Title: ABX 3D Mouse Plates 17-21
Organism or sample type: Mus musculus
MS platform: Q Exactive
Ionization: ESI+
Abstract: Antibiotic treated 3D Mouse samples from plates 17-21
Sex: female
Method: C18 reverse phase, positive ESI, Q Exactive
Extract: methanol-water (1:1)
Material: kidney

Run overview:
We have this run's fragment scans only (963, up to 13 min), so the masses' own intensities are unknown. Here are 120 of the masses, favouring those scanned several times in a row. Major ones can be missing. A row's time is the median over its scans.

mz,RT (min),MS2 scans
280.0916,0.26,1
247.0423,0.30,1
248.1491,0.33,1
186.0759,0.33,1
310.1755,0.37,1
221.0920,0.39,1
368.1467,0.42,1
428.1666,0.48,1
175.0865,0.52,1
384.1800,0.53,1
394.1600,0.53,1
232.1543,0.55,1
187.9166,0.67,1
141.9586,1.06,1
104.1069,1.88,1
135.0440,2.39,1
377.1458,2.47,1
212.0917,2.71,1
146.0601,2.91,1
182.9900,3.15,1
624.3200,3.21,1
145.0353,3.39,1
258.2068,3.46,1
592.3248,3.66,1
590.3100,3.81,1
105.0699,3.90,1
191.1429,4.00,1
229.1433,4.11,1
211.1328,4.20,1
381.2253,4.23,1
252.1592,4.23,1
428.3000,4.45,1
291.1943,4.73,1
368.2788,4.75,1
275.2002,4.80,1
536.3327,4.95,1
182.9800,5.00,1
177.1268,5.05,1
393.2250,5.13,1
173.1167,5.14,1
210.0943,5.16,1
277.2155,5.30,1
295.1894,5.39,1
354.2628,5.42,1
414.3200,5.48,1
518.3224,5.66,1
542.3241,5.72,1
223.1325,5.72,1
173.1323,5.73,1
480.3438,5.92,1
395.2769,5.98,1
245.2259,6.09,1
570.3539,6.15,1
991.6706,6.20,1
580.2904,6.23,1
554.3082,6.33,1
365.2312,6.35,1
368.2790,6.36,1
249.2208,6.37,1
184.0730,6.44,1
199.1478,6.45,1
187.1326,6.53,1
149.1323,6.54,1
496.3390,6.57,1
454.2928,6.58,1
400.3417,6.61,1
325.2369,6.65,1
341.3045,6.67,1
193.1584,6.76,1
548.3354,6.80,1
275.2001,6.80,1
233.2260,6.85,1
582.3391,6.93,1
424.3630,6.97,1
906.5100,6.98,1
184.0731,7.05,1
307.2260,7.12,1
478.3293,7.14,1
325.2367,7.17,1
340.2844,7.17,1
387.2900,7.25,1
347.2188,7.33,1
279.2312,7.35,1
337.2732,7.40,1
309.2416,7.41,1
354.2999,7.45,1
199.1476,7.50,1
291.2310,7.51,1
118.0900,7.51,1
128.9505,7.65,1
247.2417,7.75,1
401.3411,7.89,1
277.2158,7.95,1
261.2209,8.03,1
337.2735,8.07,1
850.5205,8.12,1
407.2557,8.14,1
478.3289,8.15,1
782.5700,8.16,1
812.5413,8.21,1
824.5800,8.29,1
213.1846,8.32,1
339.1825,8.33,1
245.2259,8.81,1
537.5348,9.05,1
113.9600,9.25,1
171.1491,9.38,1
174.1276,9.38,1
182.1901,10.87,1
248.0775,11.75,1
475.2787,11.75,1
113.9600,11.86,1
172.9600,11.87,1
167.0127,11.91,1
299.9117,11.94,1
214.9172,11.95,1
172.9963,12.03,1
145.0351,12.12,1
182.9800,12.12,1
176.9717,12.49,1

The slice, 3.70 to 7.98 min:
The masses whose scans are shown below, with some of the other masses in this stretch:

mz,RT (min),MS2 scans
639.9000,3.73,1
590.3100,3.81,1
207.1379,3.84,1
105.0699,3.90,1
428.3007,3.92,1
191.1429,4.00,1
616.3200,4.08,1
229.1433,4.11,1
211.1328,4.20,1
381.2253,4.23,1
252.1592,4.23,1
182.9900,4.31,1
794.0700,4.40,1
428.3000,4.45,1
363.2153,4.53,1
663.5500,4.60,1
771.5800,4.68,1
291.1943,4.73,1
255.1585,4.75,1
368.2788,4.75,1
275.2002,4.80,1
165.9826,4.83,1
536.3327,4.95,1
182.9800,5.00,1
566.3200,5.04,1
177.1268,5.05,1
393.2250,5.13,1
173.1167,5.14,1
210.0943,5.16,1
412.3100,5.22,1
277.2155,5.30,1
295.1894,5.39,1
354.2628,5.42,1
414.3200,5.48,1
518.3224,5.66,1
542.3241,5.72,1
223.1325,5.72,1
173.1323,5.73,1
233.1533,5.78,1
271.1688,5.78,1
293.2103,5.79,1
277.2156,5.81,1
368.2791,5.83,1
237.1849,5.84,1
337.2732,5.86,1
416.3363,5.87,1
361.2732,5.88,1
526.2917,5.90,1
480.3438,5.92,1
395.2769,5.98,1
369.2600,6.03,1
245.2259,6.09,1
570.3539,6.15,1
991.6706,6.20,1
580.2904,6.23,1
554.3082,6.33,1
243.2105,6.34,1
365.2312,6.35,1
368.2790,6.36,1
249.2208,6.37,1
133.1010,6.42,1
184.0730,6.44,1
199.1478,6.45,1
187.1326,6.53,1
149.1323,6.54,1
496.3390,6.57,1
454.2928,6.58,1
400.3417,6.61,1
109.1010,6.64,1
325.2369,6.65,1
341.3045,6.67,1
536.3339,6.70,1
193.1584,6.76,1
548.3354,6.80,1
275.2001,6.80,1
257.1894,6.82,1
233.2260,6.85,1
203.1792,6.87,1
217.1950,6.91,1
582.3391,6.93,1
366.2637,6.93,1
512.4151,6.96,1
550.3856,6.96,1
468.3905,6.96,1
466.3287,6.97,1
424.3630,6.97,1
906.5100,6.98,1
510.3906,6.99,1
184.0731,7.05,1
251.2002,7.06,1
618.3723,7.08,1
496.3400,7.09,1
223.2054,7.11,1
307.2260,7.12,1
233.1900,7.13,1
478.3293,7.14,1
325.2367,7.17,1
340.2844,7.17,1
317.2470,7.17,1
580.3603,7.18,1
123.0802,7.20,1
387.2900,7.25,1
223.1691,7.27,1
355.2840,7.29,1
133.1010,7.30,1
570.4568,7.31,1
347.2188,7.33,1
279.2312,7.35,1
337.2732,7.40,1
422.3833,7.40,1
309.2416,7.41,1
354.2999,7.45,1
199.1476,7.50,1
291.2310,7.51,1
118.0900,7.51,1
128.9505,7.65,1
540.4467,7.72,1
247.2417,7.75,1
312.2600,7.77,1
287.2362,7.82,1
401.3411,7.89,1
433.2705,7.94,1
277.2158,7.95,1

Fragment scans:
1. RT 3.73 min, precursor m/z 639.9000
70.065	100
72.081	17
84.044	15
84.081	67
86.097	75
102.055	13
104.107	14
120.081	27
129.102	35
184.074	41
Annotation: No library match. Formula: undetermined. By mass alone: 129.102 C6H13N2O+, 120.081 C8H10N+, 104.107 C5H14NO+, 102.055 C4H8NO2+, 86.097 C5H12N+, 84.081 C5H10N+, 84.044 C4H6NO+, 72.081 C4H10N+, 70.065 C4H8N+.

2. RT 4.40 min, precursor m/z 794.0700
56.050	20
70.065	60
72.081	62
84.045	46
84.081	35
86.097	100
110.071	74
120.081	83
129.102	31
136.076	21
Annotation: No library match. Formula: undetermined. By mass alone: 129.102 C6H13N2O+, 120.081 C8H10N+, 110.071 C5H8N3+, 86.097 C5H12N+, 84.081 C5H10N+, 84.045 C4H6NO+, 72.081 C4H10N+, 70.065 C4H8N+, 56.050 C3H6N+.

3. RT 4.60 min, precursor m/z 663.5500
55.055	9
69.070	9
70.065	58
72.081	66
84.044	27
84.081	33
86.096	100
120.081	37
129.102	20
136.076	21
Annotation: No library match. Candidate ion formulas, none certain: C36H75N2O8+, score 0.28. By mass alone: 136.076 C8H10NO+, 129.102 C6H13N2O+, 120.081 C8H10N+, 86.096 C5H12N+, 84.081 C5H10N+, 84.044 C4H6NO+, 72.081 C4H10N+, 70.065 C4H8N+, 69.070 C5H9+, 55.055 C4H7+.

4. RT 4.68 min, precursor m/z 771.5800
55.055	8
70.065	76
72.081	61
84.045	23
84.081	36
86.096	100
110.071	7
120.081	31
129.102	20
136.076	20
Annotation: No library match. Formula: undetermined. By mass alone: 136.076 C8H10NO+, 129.102 C6H13N2O+, 120.081 C8H10N+, 110.071 C5H8N3+, 86.096 C5H12N+, 84.081 C5H10N+, 84.045 C4H6NO+, 72.081 C4H10N+, 70.065 C4H8N+, 55.055 C4H7+.

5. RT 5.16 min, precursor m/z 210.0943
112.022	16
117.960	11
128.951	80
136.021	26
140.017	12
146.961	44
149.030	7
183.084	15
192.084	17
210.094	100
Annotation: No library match. Formula: undetermined. Neutral losses: H2O to 192.084, HCN to 183.084.

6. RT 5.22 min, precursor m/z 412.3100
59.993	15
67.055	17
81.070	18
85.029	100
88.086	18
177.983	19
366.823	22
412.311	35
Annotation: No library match. Formula: undetermined. By mass alone: 88.086 C3H10N3+, 85.029 C4H5O2+, 81.070 C6H9+, 67.055 C5H7+.

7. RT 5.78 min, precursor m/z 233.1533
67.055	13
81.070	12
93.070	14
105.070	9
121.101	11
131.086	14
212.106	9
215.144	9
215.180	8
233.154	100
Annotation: Composition C15H21O2+; not identified further. Confidence 1.00.
Peaks: 233.154 C15H21O2+ (precursor); 215.144 C15H19O+; 131.086 C10H11+; 121.101 C9H13+; 105.070 C8H9+; 93.070 C7H9+; 81.070 C6H9+; 67.055 C5H7+

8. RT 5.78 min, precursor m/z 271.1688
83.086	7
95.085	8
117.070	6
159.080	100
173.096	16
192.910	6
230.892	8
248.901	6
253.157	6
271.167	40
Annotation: Composition C18H23O2+; not identified further. Confidence 0.99.
Peaks: 271.167 C18H23O2+ (precursor); 253.157 C18H21O+; 173.096 C12H13O+; 159.080 C11H11O+; 117.070 C9H9+; 95.085 C7H11+; 83.086 C6H11+

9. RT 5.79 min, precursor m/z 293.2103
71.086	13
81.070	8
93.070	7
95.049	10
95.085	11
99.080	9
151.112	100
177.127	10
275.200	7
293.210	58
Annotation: Composition C18H29O3+; not identified further. Confidence 1.00.
Peaks: 293.210 C18H29O3+ (precursor); 275.200 C18H27O2+; 177.127 C12H17O+; 151.112 C10H15O+; 99.080 C6H11O+; 95.085 C7H11+; 95.049 C6H7O+; 93.070 C7H9+; 81.070 C6H9+; 71.086 C5H11+

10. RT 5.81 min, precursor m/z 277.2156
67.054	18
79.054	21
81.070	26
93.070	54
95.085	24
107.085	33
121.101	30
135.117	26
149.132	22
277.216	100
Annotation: Composition C18H29O2+; not identified further. Confidence 1.00.
Peaks: 277.216 C18H29O2+ (precursor); 149.132 C11H17+; 135.117 C10H15+; 121.101 C9H13+; 107.085 C8H11+; 95.085 C7H11+; 93.070 C7H9+; 81.070 C6H9+; 79.054 C6H7+; 67.054 C5H7+

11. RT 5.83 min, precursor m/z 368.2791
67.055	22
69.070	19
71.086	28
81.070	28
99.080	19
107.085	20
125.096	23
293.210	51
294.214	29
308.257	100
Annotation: Composition C21H38NO4+; not identified further. Confidence 0.98.
Peaks: 308.257 C19H34NO2+; 293.210 C18H29O3+; 125.096 C8H13O+; 107.085 C8H11+; 99.080 C6H11O+; 81.070 C6H9+; 71.086 C5H11+; 69.070 C5H9+; 67.055 C5H7+

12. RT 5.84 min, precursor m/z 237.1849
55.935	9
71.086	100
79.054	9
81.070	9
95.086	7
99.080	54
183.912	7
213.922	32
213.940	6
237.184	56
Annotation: Composition C15H25O2+; not identified further. Confidence 0.97.
Peaks: 237.184 C15H25O2+ (precursor); 99.080 C6H11O+; 95.086 C7H11+; 81.070 C6H9+; 79.054 C6H7+; 71.086 C5H11+

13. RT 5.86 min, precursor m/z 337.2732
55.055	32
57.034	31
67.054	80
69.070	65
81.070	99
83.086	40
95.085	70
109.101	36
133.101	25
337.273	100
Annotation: Composition C21H37O3+; not identified further. Confidence 1.00.
Peaks: 337.273 C21H37O3+ (precursor); 133.101 C10H13+; 109.101 C8H13+; 95.085 C7H11+; 83.086 C6H11+; 81.070 C6H9+; 69.070 C5H9+; 67.054 C5H7+; 57.034 C3H5O+; 55.055 C4H7+

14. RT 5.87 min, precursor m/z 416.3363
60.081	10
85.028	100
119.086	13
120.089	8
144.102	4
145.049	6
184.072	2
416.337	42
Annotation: CAR 16:0;O, C23H45NO5, [M+H]+; acylcarnitine by its class-specific fragments.
Peaks: 416.337 C23H46NO5+ (precursor); 145.049 C6H9O4+; 144.102 C7H14NO2+; 119.086 C9H11+; 85.028 C4H5O2+; 60.081 C3H10N+

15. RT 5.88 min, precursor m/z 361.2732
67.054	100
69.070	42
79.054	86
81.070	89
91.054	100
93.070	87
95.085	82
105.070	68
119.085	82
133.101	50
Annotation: Composition C23H37O3+; not identified further. Confidence 1.00.
Peaks: 133.101 C10H13+; 119.085 C9H11+; 105.070 C8H9+; 95.085 C7H11+; 93.070 C7H9+; 91.054 C7H7+; 81.070 C6H9+; 79.054 C6H7+; 69.070 C5H9+; 67.054 C5H7+

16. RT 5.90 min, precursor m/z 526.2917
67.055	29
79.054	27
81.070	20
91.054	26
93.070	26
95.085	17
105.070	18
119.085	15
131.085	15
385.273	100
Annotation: Fragments are those of a lysophosphatidylethanolamine. Mass fits LPE 22:6, C27H44NO7P, as [M+H]+.
Peaks: 385.273 C25H37O3+; 131.085 C10H11+; 119.085 C9H11+; 105.070 C8H9+; 95.085 C7H11+; 93.070 C7H9+; 91.054 C7H7+; 81.070 C6H9+; 79.054 C6H7+; 67.055 C5H7+

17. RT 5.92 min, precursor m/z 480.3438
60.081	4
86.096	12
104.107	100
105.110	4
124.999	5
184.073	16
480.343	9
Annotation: Composition C24H51NO6P+; not identified further. Confidence 1.00. Class: Glycerophospholipids.
Peaks: 480.343 C24H51NO6P+ (precursor); 184.073 C5H15NO4P+; 124.999 C2H6O4P+; 104.107 C5H14NO+; 86.096 C5H12N+; 60.081 C3H10N+

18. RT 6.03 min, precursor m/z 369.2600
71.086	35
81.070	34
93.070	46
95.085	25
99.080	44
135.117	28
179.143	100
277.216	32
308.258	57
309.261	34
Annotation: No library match. Formula: undetermined. By mass alone: 135.117 C10H15+, 99.080 C6H11O+, 95.085 C7H11+, 93.070 C7H9+, 81.070 C6H9+, 71.086 C5H11+.

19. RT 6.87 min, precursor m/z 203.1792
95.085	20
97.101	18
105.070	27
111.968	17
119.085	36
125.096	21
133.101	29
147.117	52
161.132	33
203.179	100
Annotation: Composition C15H23+; not identified further. Confidence 1.00.
Peaks: 203.179 C15H23+ (precursor); 161.132 C12H17+; 147.117 C11H15+; 133.101 C10H13+; 119.085 C9H11+; 105.070 C8H9+; 97.101 C7H13+; 95.085 C7H11+

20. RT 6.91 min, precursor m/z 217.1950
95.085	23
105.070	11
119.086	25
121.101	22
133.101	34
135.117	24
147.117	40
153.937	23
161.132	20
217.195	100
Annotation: Composition C16H25+; not identified further. Confidence 1.00.
Peaks: 217.195 C16H25+ (precursor); 161.132 C12H17+; 147.117 C11H15+; 135.117 C10H15+; 133.101 C10H13+; 121.101 C9H13+; 119.086 C9H11+; 105.070 C8H9+; 95.085 C7H11+

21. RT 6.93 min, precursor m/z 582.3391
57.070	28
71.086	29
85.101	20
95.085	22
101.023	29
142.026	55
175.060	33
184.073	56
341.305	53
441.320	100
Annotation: Composition C27H53NO10P+; not identified further. Confidence 0.99. Class: Glycerophospholipids.
Peaks: 441.320 C25H45O6+; 341.305 C21H41O3+; 184.073 C5H15NO4P+; 175.060 C7H11O5+; 142.026 C2H9NO4P+; 101.023 C4H5O3+; 95.085 C7H11+; 85.101 C6H13+; 71.086 C5H11+; 57.070 C4H9+

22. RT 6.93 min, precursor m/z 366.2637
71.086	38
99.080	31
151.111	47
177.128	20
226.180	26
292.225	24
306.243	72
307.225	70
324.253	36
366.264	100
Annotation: Composition C21H36NO4+; not identified further. Confidence 0.99.
Peaks: 366.264 C21H36NO4+ (precursor); 324.253 C19H34NO3+; 306.243 C19H32NO2+; 226.180 C13H24NO2+; 177.128 C12H17O+; 151.111 C10H15O+; 99.080 C6H11O+; 71.086 C5H11+

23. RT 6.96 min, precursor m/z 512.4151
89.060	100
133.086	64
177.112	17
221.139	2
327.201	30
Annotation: C26H58NO8+; most likely C26H54O8 as [M+NH4]+. No structure assigned. Confidence 0.96. Class: Organooxygen compounds.
Peaks: 327.201 C14H31O8+; 177.112 C8H17O4+; 133.086 C6H13O3+; 89.060 C4H9O2+

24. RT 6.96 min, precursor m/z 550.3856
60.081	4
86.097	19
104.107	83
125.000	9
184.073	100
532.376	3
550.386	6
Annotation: [M+H]+ of LPC 20:1, C28H56NO7P (rule-based lipid annotation).
Peaks: 550.386 C28H57NO7P+ (precursor); 184.073 C5H15NO4P+; 125.000 C2H6O4P+; 104.107 C5H14NO+; 86.097 C5H12N+; 60.081 C3H10N+

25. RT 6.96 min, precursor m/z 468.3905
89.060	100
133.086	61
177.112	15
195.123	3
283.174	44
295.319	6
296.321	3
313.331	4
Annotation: C24H54NO7+; most likely C24H50O7 as [M+NH4]+. No structure assigned. Confidence 0.90. Class: Organooxygen compounds.
Candidates for C24H50O7 [M+NH4]+, with the chance of each: 0.15 Hexaethylene glycol monododecyl ether, CCCCCCCCCCCCOCCOCCOCCOCCOCCOCCO; 0.05 CCCCCCCCCCC(C)OCCOCCOCCOCCOCCOCCO (in silico); 0.04 CCCCCCCC(CCCC)OCCOCCOCCOCCOCCOCCO; 0.76 none of these
Peaks: 283.174 C12H27O7+

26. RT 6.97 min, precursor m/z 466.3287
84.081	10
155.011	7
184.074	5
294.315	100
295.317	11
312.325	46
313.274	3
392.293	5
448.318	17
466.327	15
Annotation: C23H49NO6P+; most likely C23H48NO6P as [M+H]+. No structure assigned. Confidence 0.96. Class: Glycerophospholipids.
Candidates for C23H48NO6P [M+H]+, with the chance of each: 0.09 CCCCCCCCC=CCCCCCCCCNCCOP(=O)(O)OCC(O)CO (in silico); 0.91 none of these
Peaks: 466.327 C23H49NO6P+ (precursor); 448.318 C23H47NO5P+; 392.293 C20H43NO4P+; 312.325 C20H42NO+; 294.315 C20H40N+; 184.074 C5H15NO4P+; 155.011 C3H8O5P+; 84.081 C5H10N+

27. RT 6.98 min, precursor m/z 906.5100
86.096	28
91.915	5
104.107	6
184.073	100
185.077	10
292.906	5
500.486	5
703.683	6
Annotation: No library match. Formula: undetermined. By mass alone: 104.107 C5H14NO+, 86.096 C5H12N+.

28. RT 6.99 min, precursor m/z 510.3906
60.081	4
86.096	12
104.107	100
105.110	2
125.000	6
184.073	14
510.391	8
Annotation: LPC O-18:0, C26H56NO6P, [M+H]+ (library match). Compound class: ether lysophosphatidylcholine.
Peaks: 510.391 C26H57NO6P+ (precursor); 184.073 C5H15NO4P+; 125.000 C2H6O4P+; 104.107 C5H14NO+; 86.096 C5H12N+; 60.081 C3H10N+

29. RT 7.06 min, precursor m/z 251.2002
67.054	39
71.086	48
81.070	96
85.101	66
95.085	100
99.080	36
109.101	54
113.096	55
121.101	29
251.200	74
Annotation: Composition C16H27O2+; not identified further. Confidence 1.00.
Peaks: 251.200 C16H27O2+ (precursor); 121.101 C9H13+; 113.096 C7H13O+; 109.101 C8H13+; 99.080 C6H11O+; 95.085 C7H11+; 85.101 C6H13+; 81.070 C6H9+; 71.086 C5H11+; 67.054 C5H7+

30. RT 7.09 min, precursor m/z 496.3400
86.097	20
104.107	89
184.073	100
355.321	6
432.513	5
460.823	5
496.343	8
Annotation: Composition C24H51NO7P+; not identified further. Confidence 1.00.
Peaks: 496.343 C24H51NO7P+ (precursor); 355.321 C22H43O3+; 184.073 C5H15NO4P+; 104.107 C5H14NO+; 86.097 C5H12N+

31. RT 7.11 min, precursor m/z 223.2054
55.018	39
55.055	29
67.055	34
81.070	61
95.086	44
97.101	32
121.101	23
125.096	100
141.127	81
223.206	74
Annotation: Composition C15H27O+; not identified further. Confidence 1.00.
Peaks: 223.206 C15H27O+ (precursor); 141.127 C9H17O+; 125.096 C8H13O+; 121.101 C9H13+; 97.101 C7H13+; 95.086 C7H11+; 81.070 C6H9+; 67.055 C5H7+; 55.055 C4H7+; 55.018 C3H3O+

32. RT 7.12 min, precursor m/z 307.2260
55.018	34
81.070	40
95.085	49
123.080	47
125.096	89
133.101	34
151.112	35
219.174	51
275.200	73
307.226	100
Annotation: Composition C19H31O3+; not identified further. Confidence 1.00.
Peaks: 307.226 C19H31O3+ (precursor); 275.200 C18H27O2+; 219.174 C15H23O+; 151.112 C10H15O+; 133.101 C10H13+; 125.096 C8H13O+; 123.080 C8H11O+; 95.085 C7H11+; 81.070 C6H9+; 55.018 C3H3O+

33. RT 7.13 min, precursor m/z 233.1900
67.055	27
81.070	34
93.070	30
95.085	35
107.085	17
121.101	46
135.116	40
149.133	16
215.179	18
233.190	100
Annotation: Composition C16H25O+; not identified further. Confidence 1.00.
Peaks: 233.190 C16H25O+ (precursor); 215.179 C16H23+; 149.133 C11H17+; 135.116 C10H15+; 121.101 C9H13+; 107.085 C8H11+; 95.085 C7H11+; 93.070 C7H9+; 81.070 C6H9+; 67.055 C5H7+

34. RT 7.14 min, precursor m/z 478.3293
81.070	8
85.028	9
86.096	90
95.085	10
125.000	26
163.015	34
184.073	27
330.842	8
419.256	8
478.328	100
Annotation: Composition C24H49NO6P+; not identified further. Confidence 1.00. Class: Glycerophospholipids.
Peaks: 478.328 C24H49NO6P+ (precursor); 419.256 C21H40O6P+; 184.073 C5H15NO4P+; 163.015 C5H8O4P+; 125.000 C2H6O4P+; 95.085 C7H11+; 86.096 C5H12N+; 85.028 C4H5O2+; 81.070 C6H9+

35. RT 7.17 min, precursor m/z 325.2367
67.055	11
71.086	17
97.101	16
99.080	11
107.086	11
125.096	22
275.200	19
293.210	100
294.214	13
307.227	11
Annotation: C19H33O4+; most likely C19H32O4 as [M+H]+. No structure assigned. Confidence 0.94. Class: Fatty Acyls.
Peaks: 307.227 C19H31O3+; 293.210 C18H29O3+; 275.200 C18H27O2+; 125.096 C8H13O+; 107.086 C8H11+; 99.080 C6H11O+; 97.101 C7H13+; 71.086 C5H11+; 67.055 C5H7+

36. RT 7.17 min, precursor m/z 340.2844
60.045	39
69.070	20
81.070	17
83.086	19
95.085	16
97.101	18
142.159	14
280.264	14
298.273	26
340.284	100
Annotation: C20H38NO3+; most likely C20H37NO3 as [M+H]+. No structure assigned. Confidence 0.80.
Peaks: 340.284 C20H38NO3+ (precursor); 298.273 C18H36NO2+; 280.264 C18H34NO+; 142.159 C9H20N+; 97.101 C7H13+; 95.085 C7H11+; 83.086 C6H11+; 81.070 C6H9+; 69.070 C5H9+; 60.045 C2H6NO+

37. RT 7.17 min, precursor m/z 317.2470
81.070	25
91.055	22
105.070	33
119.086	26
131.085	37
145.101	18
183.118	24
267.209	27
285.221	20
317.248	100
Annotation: Composition C21H33O2+; not identified further. Confidence 1.00.
Peaks: 317.248 C21H33O2+ (precursor); 285.221 C20H29O+; 267.209 C20H27+; 145.101 C11H13+; 131.085 C10H11+; 119.086 C9H11+; 105.070 C8H9+; 91.055 C7H7+; 81.070 C6H9+

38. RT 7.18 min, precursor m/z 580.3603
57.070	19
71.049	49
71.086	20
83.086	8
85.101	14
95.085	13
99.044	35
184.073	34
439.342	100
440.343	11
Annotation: Composition C28H55NO9P+; not identified further. Confidence 0.93. Class: Glycerophospholipids.
Peaks: 439.342 C26H47O5+; 184.073 C5H15NO4P+; 99.044 C5H7O2+; 95.085 C7H11+; 85.101 C6H13+; 83.086 C6H11+; 71.086 C5H11+; 71.049 C4H7O+; 57.070 C4H9+

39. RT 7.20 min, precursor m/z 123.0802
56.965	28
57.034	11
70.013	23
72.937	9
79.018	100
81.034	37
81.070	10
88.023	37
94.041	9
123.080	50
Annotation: Composition C8H11O+; not identified further. May be an in-source fragment. Confidence 1.00.
Peaks: 123.080 C8H11O+ (precursor); 81.070 C6H9+; 81.034 C5H5O+; 79.018 C5H3O+; 57.034 C3H5O+

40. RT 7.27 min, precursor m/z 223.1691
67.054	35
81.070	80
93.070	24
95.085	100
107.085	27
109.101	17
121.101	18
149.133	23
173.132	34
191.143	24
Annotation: Composition C14H23O2+; not identified further. Confidence 1.00.
Peaks: 191.143 C13H19O+; 173.132 C13H17+; 149.133 C11H17+; 121.101 C9H13+; 109.101 C8H13+; 107.085 C8H11+; 95.085 C7H11+; 93.070 C7H9+; 81.070 C6H9+; 67.054 C5H7+

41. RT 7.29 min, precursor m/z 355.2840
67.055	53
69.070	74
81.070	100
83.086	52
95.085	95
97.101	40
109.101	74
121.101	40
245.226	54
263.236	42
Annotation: C21H39O4+; most likely C21H38O4 as [M+H]+. No structure assigned. Confidence 0.95. Class: Fatty Acyls.
Peaks: 263.236 C18H31O+; 245.226 C18H29+; 121.101 C9H13+; 109.101 C8H13+; 97.101 C7H13+; 95.085 C7H11+; 83.086 C6H11+; 81.070 C6H9+; 69.070 C5H9+; 67.055 C5H7+

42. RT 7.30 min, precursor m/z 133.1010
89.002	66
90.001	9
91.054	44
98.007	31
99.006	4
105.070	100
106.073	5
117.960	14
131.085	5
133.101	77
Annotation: Composition C10H13+; not identified further. Confidence 1.00.
Peaks: 133.101 C10H13+ (precursor); 105.070 C8H9+; 91.054 C7H7+

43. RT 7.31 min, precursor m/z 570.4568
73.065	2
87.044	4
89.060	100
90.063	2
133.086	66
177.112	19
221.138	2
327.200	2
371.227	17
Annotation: C29H64NO9+; most likely C29H60O9 as [M+NH4]+. No structure assigned. Confidence 0.96.
Candidates for C29H60O9 [M+NH4]+, with the chance of each: 0.26 CCCCCCCCCCCC(C)OCCOCCOCCOCCOCCOCCOCCOCCO; 0.14 CCCCCCCCCCCCCOCCOCCOCCOCCOCCOCCOCCOCCO; 0.04 CCCCCCCCCCC(CC)OCCOCCOCCOCCOCCOCCOCCOCCO (in silico); 0.03 CCCCCCC(CCCCCC)OCCOCCOCCOCCOCCOCCOCCOCCO (in silico); 0.53 none of these
Peaks: 371.227 C16H35O9+; 177.112 C8H17O4+; 133.086 C6H13O3+; 89.060 C4H9O2+; 87.044 C4H7O2+

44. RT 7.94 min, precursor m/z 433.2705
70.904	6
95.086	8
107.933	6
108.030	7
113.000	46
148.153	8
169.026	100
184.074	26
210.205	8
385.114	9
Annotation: Ion formula probably C22H42O6P+. A better scan would help confirm this. Confidence 0.70.
Candidates for C22H41O6P [M+H]+, with the chance of each: 0.21 CCCCCCCCC=CCCCCCCCC(=O)OCC1COP(=O)(OC)O1; 0.79 none of these
Peaks: 169.026 C4H10O5P+; 113.000 CH6O4P+; 95.086 C7H11+

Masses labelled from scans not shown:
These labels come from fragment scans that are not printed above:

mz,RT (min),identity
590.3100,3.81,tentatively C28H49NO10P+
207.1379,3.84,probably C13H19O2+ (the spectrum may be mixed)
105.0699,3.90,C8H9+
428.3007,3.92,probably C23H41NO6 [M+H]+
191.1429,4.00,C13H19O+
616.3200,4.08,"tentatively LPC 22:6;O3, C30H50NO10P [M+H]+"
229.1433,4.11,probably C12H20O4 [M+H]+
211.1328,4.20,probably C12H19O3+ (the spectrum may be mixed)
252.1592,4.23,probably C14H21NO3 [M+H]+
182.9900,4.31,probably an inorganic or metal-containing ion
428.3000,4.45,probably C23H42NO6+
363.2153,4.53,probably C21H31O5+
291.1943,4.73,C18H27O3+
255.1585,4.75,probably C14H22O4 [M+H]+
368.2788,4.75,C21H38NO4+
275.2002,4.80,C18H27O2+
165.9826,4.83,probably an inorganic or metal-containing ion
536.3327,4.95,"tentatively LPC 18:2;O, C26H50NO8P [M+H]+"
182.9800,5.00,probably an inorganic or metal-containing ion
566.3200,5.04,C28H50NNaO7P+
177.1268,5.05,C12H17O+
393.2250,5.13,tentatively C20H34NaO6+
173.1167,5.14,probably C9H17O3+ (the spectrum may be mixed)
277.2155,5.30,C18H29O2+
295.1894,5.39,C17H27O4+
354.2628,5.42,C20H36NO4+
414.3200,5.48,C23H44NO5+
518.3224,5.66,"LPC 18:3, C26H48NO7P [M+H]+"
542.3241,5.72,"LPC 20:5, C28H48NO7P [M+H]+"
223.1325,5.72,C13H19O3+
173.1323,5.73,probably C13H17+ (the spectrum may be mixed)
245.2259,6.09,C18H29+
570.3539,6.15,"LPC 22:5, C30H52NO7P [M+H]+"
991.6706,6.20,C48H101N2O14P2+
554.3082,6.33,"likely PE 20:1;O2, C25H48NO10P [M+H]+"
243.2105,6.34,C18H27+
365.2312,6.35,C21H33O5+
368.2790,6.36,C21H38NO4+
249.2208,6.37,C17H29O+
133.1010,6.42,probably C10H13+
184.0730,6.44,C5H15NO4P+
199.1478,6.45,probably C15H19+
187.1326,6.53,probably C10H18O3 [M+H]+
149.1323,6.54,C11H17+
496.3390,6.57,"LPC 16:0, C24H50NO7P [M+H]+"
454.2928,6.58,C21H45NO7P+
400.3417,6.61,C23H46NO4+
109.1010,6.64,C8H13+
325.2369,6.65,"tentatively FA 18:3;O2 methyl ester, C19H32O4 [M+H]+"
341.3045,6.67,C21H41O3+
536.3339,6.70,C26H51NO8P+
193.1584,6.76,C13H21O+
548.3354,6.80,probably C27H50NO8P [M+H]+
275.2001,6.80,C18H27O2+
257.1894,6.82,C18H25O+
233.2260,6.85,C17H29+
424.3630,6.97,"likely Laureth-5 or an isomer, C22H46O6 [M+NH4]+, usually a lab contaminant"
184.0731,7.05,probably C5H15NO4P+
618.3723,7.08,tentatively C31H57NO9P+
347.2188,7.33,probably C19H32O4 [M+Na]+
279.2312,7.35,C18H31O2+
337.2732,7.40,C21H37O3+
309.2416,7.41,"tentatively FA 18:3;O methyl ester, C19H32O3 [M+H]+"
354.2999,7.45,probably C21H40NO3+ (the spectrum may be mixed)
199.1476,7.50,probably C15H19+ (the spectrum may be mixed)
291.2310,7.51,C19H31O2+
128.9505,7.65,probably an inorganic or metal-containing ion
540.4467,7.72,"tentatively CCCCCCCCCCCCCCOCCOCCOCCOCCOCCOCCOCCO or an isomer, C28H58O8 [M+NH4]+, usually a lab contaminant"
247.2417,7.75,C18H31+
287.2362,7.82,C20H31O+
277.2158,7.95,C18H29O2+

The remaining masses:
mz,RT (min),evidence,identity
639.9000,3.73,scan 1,unlabelled
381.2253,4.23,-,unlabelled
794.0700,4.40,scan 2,unlabelled
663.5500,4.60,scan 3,unlabelled
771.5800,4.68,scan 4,unlabelled
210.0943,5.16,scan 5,unlabelled
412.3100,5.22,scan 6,unlabelled
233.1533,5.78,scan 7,C15H21O2+
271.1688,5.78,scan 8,C18H23O2+
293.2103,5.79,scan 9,C18H29O3+
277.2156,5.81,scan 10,C18H29O2+
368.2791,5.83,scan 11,C21H38NO4+
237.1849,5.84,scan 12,C15H25O2+
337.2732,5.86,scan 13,C21H37O3+
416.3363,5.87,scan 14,"CAR 16:0;O, C23H45NO5 [M+H]+"
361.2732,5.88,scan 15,C23H37O3+
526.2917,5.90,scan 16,"LPE 22:6, C27H44NO7P [M+H]+"
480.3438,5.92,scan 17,C24H51NO6P+
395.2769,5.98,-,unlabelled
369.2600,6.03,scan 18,unlabelled
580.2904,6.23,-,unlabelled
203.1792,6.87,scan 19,C15H23+
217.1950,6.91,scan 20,C16H25+
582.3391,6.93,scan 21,C27H53NO10P+
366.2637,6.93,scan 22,C21H36NO4+
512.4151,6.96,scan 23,"probably C26H54O8 [M+NH4]+, in a PEG-type series, so probably a contaminant"
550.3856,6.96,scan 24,"LPC 20:1, C28H56NO7P [M+H]+"
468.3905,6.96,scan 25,"probably C24H50O7 [M+NH4]+, in a PEG-type series, so probably a contaminant"
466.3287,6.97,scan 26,probably C23H48NO6P [M+H]+
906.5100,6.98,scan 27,unlabelled
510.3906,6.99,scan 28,"putatively LPC O-18:0, C26H56NO6P [M+H]+"
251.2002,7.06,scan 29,C16H27O2+
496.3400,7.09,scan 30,C24H51NO7P+
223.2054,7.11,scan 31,C15H27O+
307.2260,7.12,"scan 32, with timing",probably [M+H-H2O]+ of the molecule that gives 325.2367 (C19H32O4)
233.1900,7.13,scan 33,C16H25O+
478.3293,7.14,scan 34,C24H49NO6P+
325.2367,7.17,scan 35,probably C19H32O4 [M+H]+
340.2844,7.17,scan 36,probably C20H37NO3 [M+H]+
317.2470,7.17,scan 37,C21H33O2+
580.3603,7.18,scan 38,C28H55NO9P+
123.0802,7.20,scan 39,C8H11O+
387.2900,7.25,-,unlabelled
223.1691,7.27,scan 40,C14H23O2+
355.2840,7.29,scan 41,probably C21H38O4 [M+H]+
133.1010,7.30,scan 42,C10H13+
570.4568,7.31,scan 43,probably C29H60O9 [M+NH4]+
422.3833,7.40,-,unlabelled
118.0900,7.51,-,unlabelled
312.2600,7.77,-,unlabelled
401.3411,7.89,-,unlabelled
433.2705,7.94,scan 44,tentatively C22H42O6P+

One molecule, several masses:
- At 7.17 min, 2 masses probably come from one molecule, C19H32O4: 325.2367 [M+H]+ and 307.2260 [M+H-H2O]+.